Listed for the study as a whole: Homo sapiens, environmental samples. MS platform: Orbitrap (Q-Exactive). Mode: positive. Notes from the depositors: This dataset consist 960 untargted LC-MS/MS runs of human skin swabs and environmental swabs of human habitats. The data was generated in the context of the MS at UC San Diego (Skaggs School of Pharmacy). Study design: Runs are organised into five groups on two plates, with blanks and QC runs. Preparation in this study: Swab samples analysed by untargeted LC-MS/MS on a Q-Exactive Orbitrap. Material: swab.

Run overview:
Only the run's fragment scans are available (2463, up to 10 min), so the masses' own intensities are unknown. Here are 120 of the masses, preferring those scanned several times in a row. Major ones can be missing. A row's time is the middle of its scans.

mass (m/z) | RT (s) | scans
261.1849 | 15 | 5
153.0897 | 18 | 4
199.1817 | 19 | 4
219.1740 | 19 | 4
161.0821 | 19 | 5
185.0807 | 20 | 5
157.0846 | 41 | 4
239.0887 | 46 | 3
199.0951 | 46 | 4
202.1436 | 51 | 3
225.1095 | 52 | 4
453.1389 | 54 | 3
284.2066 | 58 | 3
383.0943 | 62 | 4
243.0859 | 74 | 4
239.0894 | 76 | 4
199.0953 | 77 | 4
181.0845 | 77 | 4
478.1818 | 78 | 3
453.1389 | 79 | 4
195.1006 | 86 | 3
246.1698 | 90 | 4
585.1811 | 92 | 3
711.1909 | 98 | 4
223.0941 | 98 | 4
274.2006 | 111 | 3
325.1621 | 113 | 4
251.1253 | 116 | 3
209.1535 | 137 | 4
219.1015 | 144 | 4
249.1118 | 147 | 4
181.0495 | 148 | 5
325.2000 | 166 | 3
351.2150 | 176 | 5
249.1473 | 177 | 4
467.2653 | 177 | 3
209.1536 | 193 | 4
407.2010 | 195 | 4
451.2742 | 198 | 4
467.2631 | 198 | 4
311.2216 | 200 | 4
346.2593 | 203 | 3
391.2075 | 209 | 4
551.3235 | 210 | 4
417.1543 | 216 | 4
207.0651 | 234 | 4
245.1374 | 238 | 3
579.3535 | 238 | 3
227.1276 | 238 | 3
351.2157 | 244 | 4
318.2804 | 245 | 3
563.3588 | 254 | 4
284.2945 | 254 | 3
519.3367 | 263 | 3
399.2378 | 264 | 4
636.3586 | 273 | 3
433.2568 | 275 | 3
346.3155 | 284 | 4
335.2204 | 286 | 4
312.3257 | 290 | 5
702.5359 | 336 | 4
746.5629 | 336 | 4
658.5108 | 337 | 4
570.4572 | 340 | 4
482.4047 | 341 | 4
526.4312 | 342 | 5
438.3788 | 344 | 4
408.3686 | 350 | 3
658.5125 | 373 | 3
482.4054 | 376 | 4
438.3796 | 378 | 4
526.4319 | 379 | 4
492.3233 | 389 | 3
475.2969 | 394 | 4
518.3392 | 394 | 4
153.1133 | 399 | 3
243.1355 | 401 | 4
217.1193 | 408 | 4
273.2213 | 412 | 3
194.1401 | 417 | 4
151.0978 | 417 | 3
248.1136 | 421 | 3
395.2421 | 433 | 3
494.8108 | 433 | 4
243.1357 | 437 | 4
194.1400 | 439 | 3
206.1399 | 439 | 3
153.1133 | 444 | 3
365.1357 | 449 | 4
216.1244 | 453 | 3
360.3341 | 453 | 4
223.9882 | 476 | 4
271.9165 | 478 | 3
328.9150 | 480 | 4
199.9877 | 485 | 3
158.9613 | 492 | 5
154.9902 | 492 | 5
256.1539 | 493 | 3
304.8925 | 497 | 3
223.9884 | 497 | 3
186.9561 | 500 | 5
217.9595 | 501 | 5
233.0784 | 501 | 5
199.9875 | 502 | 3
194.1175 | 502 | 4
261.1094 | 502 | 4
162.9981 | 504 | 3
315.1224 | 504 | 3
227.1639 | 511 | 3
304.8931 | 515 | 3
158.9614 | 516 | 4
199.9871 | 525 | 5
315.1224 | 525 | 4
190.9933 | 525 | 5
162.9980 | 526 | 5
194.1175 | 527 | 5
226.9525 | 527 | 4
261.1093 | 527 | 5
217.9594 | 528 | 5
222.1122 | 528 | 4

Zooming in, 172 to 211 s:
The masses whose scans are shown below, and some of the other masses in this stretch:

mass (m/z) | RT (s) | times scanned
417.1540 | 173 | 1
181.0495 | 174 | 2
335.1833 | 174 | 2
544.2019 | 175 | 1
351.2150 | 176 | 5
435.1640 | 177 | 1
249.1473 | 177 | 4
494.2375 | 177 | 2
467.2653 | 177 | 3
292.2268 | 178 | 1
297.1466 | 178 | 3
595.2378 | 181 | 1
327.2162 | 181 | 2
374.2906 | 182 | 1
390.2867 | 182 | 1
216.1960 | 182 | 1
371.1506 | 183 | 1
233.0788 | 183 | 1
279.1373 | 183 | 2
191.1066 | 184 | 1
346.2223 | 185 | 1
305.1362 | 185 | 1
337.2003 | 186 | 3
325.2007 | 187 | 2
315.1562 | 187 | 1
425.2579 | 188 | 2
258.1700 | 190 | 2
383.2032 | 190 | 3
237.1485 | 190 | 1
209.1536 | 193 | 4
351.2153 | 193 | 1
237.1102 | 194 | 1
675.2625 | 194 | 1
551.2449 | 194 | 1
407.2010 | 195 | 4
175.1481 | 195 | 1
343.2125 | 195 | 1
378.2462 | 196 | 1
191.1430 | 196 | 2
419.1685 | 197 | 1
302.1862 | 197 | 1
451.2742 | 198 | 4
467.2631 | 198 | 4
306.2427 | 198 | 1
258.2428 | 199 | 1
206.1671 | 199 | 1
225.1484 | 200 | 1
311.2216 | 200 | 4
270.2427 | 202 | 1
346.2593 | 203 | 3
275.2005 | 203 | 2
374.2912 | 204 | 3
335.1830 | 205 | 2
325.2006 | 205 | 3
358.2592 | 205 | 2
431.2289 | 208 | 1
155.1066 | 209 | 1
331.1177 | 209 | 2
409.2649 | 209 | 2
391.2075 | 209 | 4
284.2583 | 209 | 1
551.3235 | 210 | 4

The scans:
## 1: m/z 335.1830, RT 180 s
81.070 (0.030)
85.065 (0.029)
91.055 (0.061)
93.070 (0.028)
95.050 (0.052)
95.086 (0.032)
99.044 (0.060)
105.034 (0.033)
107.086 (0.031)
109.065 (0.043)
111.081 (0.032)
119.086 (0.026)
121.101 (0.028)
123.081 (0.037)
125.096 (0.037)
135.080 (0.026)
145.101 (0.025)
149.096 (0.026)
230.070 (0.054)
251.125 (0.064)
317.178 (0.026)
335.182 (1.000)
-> Best ion formula, uncertain: C17H28NaO5+. This scan alone may not settle the call.
Peak formulas, by exact mass:
  m/z 81.070 C6H9+
  m/z 85.065 C5H9O+
  m/z 91.055 C7H7+
  m/z 93.070 C7H9+
  m/z 95.050 C6H7O+
  m/z 95.086 C7H11+
  m/z 99.044 C5H7O2+
  m/z 105.034 C7H5O+
  m/z 107.086 C8H11+
  m/z 109.065 C7H9O+
  m/z 111.081 C7H11O+
  m/z 119.086 C9H11+
  m/z 145.101 C11H13+
  m/z 251.125 C12H20NaO4+
  m/z 335.182 C17H28NaO5+ precursor

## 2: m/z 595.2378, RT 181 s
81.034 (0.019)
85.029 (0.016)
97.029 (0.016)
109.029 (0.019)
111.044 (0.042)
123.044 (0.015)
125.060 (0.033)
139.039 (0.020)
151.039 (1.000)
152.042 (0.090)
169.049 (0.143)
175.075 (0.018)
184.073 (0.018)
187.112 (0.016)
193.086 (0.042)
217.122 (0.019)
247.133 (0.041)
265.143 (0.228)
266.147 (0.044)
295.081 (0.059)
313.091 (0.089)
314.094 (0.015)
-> Best ion formula, uncertain: C29H39O13+.
Peak formulas, by exact mass:
  m/z 111.044 C6H7O2+
  m/z 151.039 C8H7O3+
  m/z 169.049 C8H9O4+
  m/z 193.086 C11H13O3+
  m/z 247.133 C15H19O3+
  m/z 265.143 C15H21O4+
  m/z 295.081 C14H15O7+
  m/z 313.091 C14H17O8+

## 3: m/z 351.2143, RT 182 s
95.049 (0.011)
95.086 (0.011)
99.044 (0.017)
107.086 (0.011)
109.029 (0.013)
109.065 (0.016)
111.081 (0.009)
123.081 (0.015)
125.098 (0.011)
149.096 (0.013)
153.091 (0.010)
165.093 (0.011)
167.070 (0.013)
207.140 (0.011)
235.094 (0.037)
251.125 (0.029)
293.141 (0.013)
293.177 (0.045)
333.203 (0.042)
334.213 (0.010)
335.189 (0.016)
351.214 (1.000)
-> C18H32NaO5+; most likely C18H32O5 as [M+Na]+. No structure assigned. This scan alone may not settle the call.
Peak formulas, by exact mass:
  m/z 95.049 C6H7O+
  m/z 95.086 C7H11+
  m/z 99.044 C5H7O2+
  m/z 107.086 C8H11+
  m/z 109.029 C6H5O2+
  m/z 109.065 C7H9O+
  m/z 111.081 C7H11O+
  m/z 153.091 C9H13O2+
  m/z 167.070 C9H11O3+
  m/z 235.094 C11H16NaO4+
  m/z 251.125 C12H20NaO4+
  m/z 333.203 C18H30NaO4+
  m/z 351.214 C18H32NaO5+ precursor

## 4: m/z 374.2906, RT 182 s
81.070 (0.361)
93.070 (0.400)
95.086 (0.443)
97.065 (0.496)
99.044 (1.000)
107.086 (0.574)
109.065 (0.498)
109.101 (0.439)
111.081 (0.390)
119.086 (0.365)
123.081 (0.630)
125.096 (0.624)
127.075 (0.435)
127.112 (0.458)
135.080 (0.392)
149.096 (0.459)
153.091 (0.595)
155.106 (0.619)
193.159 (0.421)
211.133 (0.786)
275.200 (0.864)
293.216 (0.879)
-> Best ion formula, uncertain: C20H40NO5+. The call may need more than this one scan.
Peak formulas, by exact mass:
  m/z 81.070 C6H9+
  m/z 93.070 C7H9+
  m/z 95.086 C7H11+
  m/z 97.065 C6H9O+
  m/z 99.044 C5H7O2+
  m/z 107.086 C8H11+
  m/z 109.065 C7H9O+
  m/z 109.101 C8H13+
  m/z 111.081 C7H11O+
  m/z 119.086 C9H11+
  m/z 127.075 C7H11O2+
  m/z 127.112 C8H15O+
  m/z 153.091 C9H13O2+
  m/z 155.106 C9H15O2+
  m/z 193.159 C13H21O+
  m/z 275.200 C18H27O2+

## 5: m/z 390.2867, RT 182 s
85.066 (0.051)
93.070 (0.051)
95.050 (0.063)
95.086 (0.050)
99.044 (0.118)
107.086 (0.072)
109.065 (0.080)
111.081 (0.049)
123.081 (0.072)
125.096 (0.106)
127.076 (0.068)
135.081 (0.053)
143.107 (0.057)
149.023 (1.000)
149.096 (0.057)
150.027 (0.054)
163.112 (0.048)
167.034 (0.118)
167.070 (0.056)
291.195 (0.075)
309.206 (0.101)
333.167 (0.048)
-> Fragments with one fitting formula: 143.107 C8H15O2+, 127.076 C7H11O2+, 109.065 C7H9O+, 107.086 C8H11+, 99.044 C5H7O2+, 95.086 C7H11+, 95.050 C6H7O+, 93.070 C7H9+.

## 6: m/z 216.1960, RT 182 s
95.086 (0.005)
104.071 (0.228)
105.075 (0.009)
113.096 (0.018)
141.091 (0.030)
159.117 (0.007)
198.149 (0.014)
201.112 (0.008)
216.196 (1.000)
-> Best ion formula, uncertain: C12H26NO2+. This scan alone may not settle the call.
Peak formulas, by exact mass:
  m/z 104.071 C4H10NO2+
  m/z 113.096 C7H13O+
  m/z 216.196 C12H26NO2+ precursor

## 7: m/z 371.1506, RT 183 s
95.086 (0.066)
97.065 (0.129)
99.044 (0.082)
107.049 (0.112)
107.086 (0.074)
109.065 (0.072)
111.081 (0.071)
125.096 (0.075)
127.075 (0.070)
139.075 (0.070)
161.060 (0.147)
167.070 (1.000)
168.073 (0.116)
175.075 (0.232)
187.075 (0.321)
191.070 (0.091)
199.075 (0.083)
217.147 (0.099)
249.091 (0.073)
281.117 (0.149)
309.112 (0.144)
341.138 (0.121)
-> Best ion formula, uncertain: C21H23O6+.
Candidates for C21H24O7 [M+H-H2O]+, with the chance of each:
  Simulanol, COc1cc(C2Oc3c(OC)cc(C=CCO)cc3C2CO)cc(OC)c1O: 0.20
  not listed: 0.80
Peak formulas, by exact mass:
  m/z 95.086 C7H11+
  m/z 97.065 C6H9O+
  m/z 99.044 C5H7O2+
  m/z 107.049 C7H7O+
  m/z 107.086 C8H11+
  m/z 109.065 C7H9O+
  m/z 111.081 C7H11O+
  m/z 127.075 C7H11O2+
  m/z 139.075 C8H11O2+
  m/z 161.060 C10H9O2+
  m/z 167.070 C9H11O3+
  m/z 175.075 C11H11O2+
  m/z 187.075 C12H11O2+
  m/z 191.070 C11H11O3+
  m/z 199.075 C13H11O2+
  m/z 249.091 C17H13O2+
  m/z 281.117 C18H17O3+
  m/z 309.112 C19H17O4+
  m/z 341.138 C20H21O5+

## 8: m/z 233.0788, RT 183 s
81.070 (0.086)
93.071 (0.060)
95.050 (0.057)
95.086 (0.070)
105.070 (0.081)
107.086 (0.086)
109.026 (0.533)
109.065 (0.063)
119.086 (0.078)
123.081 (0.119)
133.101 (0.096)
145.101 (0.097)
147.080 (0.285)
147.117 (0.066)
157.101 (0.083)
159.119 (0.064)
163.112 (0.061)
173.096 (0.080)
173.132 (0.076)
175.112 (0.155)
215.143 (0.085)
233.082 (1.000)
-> Fragments with one fitting formula: 133.101 C10H13+, 119.086 C9H11+, 109.065 C7H9O+, 107.086 C8H11+, 105.070 C8H9+, 95.086 C7H11+, 95.050 C6H7O+, 81.070 C6H9+.

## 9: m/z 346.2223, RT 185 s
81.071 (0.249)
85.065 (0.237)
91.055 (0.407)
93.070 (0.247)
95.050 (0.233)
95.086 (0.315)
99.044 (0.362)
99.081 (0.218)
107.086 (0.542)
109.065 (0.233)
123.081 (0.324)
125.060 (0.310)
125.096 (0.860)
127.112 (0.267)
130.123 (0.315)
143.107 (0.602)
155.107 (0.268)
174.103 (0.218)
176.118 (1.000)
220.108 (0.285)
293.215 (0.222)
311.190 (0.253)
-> Best ion formula, uncertain: C17H32NO6+.
Peak formulas, by exact mass:
  m/z 81.071 C6H9+
  m/z 85.065 C5H9O+
  m/z 91.055 C7H7+
  m/z 93.070 C7H9+
  m/z 95.050 C6H7O+
  m/z 95.086 C7H11+
  m/z 99.044 C5H7O2+
  m/z 99.081 C6H11O+
  m/z 107.086 C8H11+
  m/z 109.065 C7H9O+
  m/z 125.060 C7H9O2+
  m/z 127.112 C8H15O+
  m/z 143.107 C8H15O2+
  m/z 155.107 C9H15O2+

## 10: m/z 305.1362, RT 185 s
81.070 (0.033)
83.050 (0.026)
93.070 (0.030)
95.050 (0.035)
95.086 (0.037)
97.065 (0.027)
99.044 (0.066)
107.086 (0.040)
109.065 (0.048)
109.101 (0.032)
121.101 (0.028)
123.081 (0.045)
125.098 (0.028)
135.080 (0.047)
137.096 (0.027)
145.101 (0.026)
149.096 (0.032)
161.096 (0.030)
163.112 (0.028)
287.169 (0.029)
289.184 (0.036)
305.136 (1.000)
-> C15H22NaO5+; most likely C15H22O5 as [M+Na]+. No structure assigned. This scan alone may not settle the call.
Peak formulas, by exact mass:
  m/z 81.070 C6H9+
  m/z 83.050 C5H7O+
  m/z 93.070 C7H9+
  m/z 95.050 C6H7O+
  m/z 95.086 C7H11+
  m/z 97.065 C6H9O+
  m/z 99.044 C5H7O2+
  m/z 107.086 C8H11+
  m/z 109.065 C7H9O+
  m/z 109.101 C8H13+
  m/z 137.096 C9H13O+
  m/z 145.101 C11H13+
  m/z 161.096 C11H13O+
  m/z 163.112 C11H15O+
  m/z 305.136 C15H22NaO5+ precursor

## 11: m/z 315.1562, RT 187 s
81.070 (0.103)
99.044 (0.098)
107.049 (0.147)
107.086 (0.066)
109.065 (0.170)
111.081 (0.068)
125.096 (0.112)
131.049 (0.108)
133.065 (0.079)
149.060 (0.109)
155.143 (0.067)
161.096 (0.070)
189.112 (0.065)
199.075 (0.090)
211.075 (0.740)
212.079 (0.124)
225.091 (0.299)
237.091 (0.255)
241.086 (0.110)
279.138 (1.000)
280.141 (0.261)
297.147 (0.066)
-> Ion formula C17H24NaO4+; adduct and structure open. This ion alone may not settle the call.

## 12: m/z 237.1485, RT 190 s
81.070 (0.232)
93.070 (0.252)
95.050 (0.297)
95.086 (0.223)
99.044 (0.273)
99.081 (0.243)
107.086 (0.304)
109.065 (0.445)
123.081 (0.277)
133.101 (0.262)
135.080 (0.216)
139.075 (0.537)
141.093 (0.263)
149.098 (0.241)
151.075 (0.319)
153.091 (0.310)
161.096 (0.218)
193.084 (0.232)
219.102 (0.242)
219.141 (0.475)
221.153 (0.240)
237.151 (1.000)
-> Fragments with one fitting formula: 133.101 C10H13+, 109.065 C7H9O+, 107.086 C8H11+, 99.081 C6H11O+, 99.044 C5H7O2+, 95.086 C7H11+, 95.050 C6H7O+, 93.070 C7H9+, 81.070 C6H9+.

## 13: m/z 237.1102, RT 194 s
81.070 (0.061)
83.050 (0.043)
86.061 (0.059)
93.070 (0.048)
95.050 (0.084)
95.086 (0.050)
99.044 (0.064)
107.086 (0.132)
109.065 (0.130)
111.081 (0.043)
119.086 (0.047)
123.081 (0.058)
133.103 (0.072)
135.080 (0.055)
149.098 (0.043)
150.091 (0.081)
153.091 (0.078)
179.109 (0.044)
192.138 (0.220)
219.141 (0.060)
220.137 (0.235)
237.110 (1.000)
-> C11H18NaO4+; most likely C11H18O4 as [M+Na]+. No structure assigned. This ion alone may not settle the call.
Peak formulas, by exact mass:
  m/z 81.070 C6H9+
  m/z 83.050 C5H7O+
  m/z 93.070 C7H9+
  m/z 95.050 C6H7O+
  m/z 95.086 C7H11+
  m/z 99.044 C5H7O2+
  m/z 107.086 C8H11+
  m/z 109.065 C7H9O+
  m/z 111.081 C7H11O+
  m/z 119.086 C9H11+
  m/z 153.091 C9H13O2+
  m/z 237.110 C11H18NaO4+ precursor

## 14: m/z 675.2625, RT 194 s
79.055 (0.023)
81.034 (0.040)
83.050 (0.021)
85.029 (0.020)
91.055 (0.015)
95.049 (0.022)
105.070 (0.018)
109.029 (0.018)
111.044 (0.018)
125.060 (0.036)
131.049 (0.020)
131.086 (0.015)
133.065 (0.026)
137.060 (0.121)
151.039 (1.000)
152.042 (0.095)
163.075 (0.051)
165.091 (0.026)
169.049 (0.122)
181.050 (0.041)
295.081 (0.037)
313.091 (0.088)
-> Tentatively COc1cc(CC(CO)C(CO)Cc2ccc(OC3OC(COC(=O)c4ccc(O)c(OC)c4)C(O)C(O)C3O)c(OC)c2)ccc1O or a related isomer (C34H42O14, [M+H]+). Class: Lignan glycosides.
Candidates for C34H42O14 [M+H]+, with the chance of each:
  COc1cc(CC(CO)C(CO)Cc2ccc(OC3OC(COC(=O)c4ccc(O)c(OC)c4)C(O)C(O)C3O)c(OC)c2)ccc1O: 0.41
  not listed: 0.59
Peak formulas, by exact mass:
  m/z 137.060 C8H9O2+
  m/z 151.039 C8H7O3+
  m/z 163.075 C10H11O2+
  m/z 169.049 C8H9O4+
  m/z 181.050 C9H9O4+
  m/z 313.091 C14H17O8+

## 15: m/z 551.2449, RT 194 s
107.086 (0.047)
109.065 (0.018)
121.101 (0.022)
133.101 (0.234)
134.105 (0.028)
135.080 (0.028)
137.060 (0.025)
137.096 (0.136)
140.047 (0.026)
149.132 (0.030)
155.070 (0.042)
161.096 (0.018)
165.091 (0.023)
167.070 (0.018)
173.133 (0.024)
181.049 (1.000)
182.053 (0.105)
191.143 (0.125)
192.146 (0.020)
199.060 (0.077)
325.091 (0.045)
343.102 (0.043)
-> Fragments with one fitting formula: 137.096 C9H13O+, 133.101 C10H13+. Formula candidates: C23H39N2O13+, score 0.35.

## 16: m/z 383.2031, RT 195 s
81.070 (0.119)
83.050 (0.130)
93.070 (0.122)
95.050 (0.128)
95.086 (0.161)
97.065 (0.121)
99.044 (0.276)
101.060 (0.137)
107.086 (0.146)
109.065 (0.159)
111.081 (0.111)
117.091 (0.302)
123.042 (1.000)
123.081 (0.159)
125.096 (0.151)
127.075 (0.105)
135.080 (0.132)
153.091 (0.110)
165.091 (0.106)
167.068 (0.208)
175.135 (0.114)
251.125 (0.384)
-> Fragments with one fitting formula: 127.075 C7H11O2+, 117.091 C6H13O2+, 111.081 C7H11O+, 109.065 C7H9O+, 107.086 C8H11+, 101.060 C5H9O2+, 99.044 C5H7O2+, 97.065 C6H9O+, 95.086 C7H11+, 95.050 C6H7O+, 93.070 C7H9+, 83.050 C5H7O+, 81.070 C6H9+. Formula candidates: C18H32NaO7+, score 0.09.

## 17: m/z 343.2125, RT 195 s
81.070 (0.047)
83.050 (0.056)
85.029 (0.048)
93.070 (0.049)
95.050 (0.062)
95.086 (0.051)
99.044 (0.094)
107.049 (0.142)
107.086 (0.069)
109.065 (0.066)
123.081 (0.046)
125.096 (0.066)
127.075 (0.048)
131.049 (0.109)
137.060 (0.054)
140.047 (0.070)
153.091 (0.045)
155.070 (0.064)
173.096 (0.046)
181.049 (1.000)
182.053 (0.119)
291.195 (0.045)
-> Best ion formula, uncertain: C18H31O6+. This scan alone may not settle the call.
Peak formulas, by exact mass:
  m/z 81.070 C6H9+
  m/z 83.050 C5H7O+
  m/z 85.029 C4H5O2+
  m/z 93.070 C7H9+
  m/z 95.050 C6H7O+
  m/z 95.086 C7H11+
  m/z 99.044 C5H7O2+
  m/z 107.049 C7H7O+
  m/z 107.086 C8H11+
  m/z 109.065 C7H9O+
  m/z 127.075 C7H11O2+
  m/z 131.049 C9H7O+
  m/z 137.060 C8H9O2+
  m/z 153.091 C9H13O2+
  m/z 155.070 C8H11O3+
  m/z 173.096 C12H13O+
  m/z 181.049 C9H9O4+

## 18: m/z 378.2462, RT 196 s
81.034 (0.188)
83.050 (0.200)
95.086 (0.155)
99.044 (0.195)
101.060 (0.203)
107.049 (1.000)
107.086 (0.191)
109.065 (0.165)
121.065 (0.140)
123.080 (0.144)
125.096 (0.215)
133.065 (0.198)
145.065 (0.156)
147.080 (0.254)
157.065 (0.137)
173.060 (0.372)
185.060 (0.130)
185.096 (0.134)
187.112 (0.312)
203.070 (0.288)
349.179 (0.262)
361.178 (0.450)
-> Fragments with one fitting formula: 121.065 C8H9O+, 109.065 C7H9O+, 107.086 C8H11+, 107.049 C7H7O+, 101.060 C5H9O2+, 99.044 C5H7O2+, 95.086 C7H11+, 83.050 C5H7O+, 81.034 C5H5O+.

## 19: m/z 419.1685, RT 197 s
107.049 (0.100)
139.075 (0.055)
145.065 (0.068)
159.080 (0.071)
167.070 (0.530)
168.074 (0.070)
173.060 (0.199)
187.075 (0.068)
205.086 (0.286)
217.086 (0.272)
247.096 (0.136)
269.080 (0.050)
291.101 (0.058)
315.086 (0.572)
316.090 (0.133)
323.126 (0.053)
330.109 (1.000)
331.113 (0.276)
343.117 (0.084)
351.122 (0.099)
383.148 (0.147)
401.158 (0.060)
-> [M+H]+ of C22H26O8; probably syringaresinol, COc1cc(C2OCC3C(c4cc(OC)c(O)c(OC)c4)OCC23)cc(OC)c1O or a near isomer.
Candidates for C22H26O8 [M+H]+, with the chance of each:
  syringaresinol, COc1cc(C2OCC3C(c4cc(OC)c(O)c(OC)c4)OCC23)cc(OC)c1O: 0.33
  not listed: 0.67
Peak formulas, by exact mass:
  m/z 107.049 C7H7O+
  m/z 139.075 C8H11O2+
  m/z 145.065 C10H9O+
  m/z 159.080 C11H11O+
  m/z 167.070 C9H11O3+
  m/z 173.060 C11H9O2+
  m/z 187.075 C12H11O2+
  m/z 205.086 C12H13O3+
  m/z 217.086 C13H13O3+
  m/z 247.096 C14H15O4+
  m/z 269.080 C16H13O4+
  m/z 291.101 C19H15O3+
  m/z 315.086 C17H15O6+
  m/z 330.109 C18H18O6+•
  m/z 343.117 C19H19O6+
  m/z 351.122 C21H19O5+
  m/z 383.148 C22H23O6+
  m/z 401.158 C22H25O7+

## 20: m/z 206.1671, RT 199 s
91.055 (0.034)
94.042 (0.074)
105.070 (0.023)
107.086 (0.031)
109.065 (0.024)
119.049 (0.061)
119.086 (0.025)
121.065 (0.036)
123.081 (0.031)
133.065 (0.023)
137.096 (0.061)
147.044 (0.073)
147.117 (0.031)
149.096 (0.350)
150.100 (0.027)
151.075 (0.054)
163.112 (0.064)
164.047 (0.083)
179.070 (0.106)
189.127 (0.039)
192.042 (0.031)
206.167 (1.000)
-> Fragments with one fitting formula: 163.112 C11H15O+, 147.117 C11H15+, 137.096 C9H13O+, 119.086 C9H11+, 107.086 C8H11+, 105.070 C8H9+, 91.055 C7H7+.

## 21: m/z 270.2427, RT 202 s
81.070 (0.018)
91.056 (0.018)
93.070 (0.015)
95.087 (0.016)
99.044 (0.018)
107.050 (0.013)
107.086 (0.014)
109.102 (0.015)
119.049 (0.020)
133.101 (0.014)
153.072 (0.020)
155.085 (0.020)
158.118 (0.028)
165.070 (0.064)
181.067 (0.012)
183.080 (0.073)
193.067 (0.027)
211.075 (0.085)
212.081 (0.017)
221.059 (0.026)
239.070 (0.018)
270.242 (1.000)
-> Best ion formula, uncertain: C16H32NO2+. The call may need more than this one scan.

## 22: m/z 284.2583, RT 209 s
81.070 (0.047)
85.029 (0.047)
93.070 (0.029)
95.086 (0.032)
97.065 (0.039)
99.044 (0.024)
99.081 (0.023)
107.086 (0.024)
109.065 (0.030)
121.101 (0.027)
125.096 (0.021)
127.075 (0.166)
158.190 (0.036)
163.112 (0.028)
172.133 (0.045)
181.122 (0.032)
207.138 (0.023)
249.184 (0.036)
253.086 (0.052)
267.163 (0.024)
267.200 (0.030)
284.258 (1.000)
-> C17H34NO2+; most likely C17H33NO2 as [M+H]+. No structure assigned.
Peak formulas, by exact mass:
  m/z 81.070 C6H9+
  m/z 85.029 C4H5O2+
  m/z 93.070 C7H9+
  m/z 95.086 C7H11+
  m/z 97.065 C6H9O+
  m/z 99.044 C5H7O2+
  m/z 99.081 C6H11O+
  m/z 107.086 C8H11+
  m/z 109.065 C7H9O+
  m/z 127.075 C7H11O2+
  m/z 158.190 C10H24N+
  m/z 172.133 C9H18NO2+
  m/z 284.258 C17H34NO2+ precursor

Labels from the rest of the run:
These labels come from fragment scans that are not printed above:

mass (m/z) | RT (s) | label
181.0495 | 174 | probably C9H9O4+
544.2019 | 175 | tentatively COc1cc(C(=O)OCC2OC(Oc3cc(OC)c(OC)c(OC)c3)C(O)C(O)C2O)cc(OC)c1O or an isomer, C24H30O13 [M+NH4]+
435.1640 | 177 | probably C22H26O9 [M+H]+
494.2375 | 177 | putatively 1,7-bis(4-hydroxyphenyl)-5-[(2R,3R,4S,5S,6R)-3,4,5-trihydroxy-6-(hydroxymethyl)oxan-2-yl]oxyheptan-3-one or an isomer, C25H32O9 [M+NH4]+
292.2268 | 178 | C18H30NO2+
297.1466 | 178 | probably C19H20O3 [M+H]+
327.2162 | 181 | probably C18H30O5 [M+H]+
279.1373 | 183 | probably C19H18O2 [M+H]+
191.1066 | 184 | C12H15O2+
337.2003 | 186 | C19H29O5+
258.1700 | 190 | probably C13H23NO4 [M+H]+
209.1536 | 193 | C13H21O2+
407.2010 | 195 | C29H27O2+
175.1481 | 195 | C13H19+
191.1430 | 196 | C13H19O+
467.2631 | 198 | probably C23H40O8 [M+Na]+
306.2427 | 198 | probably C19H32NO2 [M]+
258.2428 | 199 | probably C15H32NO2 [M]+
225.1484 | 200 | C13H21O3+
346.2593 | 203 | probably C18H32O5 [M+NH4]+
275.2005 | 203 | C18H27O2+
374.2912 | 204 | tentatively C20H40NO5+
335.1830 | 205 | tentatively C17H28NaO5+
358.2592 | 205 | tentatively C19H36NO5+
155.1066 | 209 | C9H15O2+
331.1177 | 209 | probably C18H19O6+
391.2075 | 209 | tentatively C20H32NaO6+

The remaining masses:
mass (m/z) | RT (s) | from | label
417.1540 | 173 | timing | probably [M+H-H2O]+ of the molecule that gives 435.1640 (C22H26O9)
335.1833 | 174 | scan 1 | tentatively C17H28NaO5+
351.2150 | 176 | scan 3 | probably C18H32O5 [M+Na]+
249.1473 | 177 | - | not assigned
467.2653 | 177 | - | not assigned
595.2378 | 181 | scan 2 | tentatively C29H39O13+
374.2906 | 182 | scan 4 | tentatively C20H40NO5+
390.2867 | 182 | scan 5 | not assigned
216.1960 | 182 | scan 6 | tentatively C12H26NO2+
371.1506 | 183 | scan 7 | tentatively C21H23O6+
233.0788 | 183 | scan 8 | not assigned
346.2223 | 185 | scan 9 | tentatively C17H32NO6+
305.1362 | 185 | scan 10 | probably C15H22O5 [M+Na]+
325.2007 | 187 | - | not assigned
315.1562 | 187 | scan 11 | probably C17H24NaO4+
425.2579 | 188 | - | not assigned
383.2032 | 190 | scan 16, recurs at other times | not assigned (perhaps background, or a peak's tail)
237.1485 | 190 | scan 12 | not assigned
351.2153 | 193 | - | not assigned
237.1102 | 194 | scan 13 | probably C11H18O4 [M+Na]+
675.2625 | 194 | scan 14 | tentatively COc1cc(CC(CO)C(CO)Cc2ccc(OC3OC(COC(=O)c4ccc(O)c(OC)c4)C(O)C(O)C3O)c(OC)c2)ccc1O or an isomer, C34H42O14 [M+H]+
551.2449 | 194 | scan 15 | not assigned
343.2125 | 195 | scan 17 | tentatively C18H31O6+
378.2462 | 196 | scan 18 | not assigned
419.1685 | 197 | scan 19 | likely syringaresinol or an isomer, C22H26O8 [M+H]+
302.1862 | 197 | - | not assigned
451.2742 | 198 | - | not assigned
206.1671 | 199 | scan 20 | not assigned
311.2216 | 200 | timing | probably [M+H-H2O]+ of the molecule that gives 346.2593 (C18H32O5)
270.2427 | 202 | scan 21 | tentatively C16H32NO2+
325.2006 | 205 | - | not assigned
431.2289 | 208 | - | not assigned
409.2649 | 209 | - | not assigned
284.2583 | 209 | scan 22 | probably C17H33NO2 [M+H]+
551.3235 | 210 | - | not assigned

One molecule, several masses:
- At 177 s, 2 masses probably come from one molecule, C22H26O9: 435.1640 [M+H]+ and 417.1540 [M+H-H2O]+.
- At 203 s, 2 masses probably come from one molecule, C18H32O5: 346.2593 [M+NH4]+ and 311.2216 [M+H-H2O]+.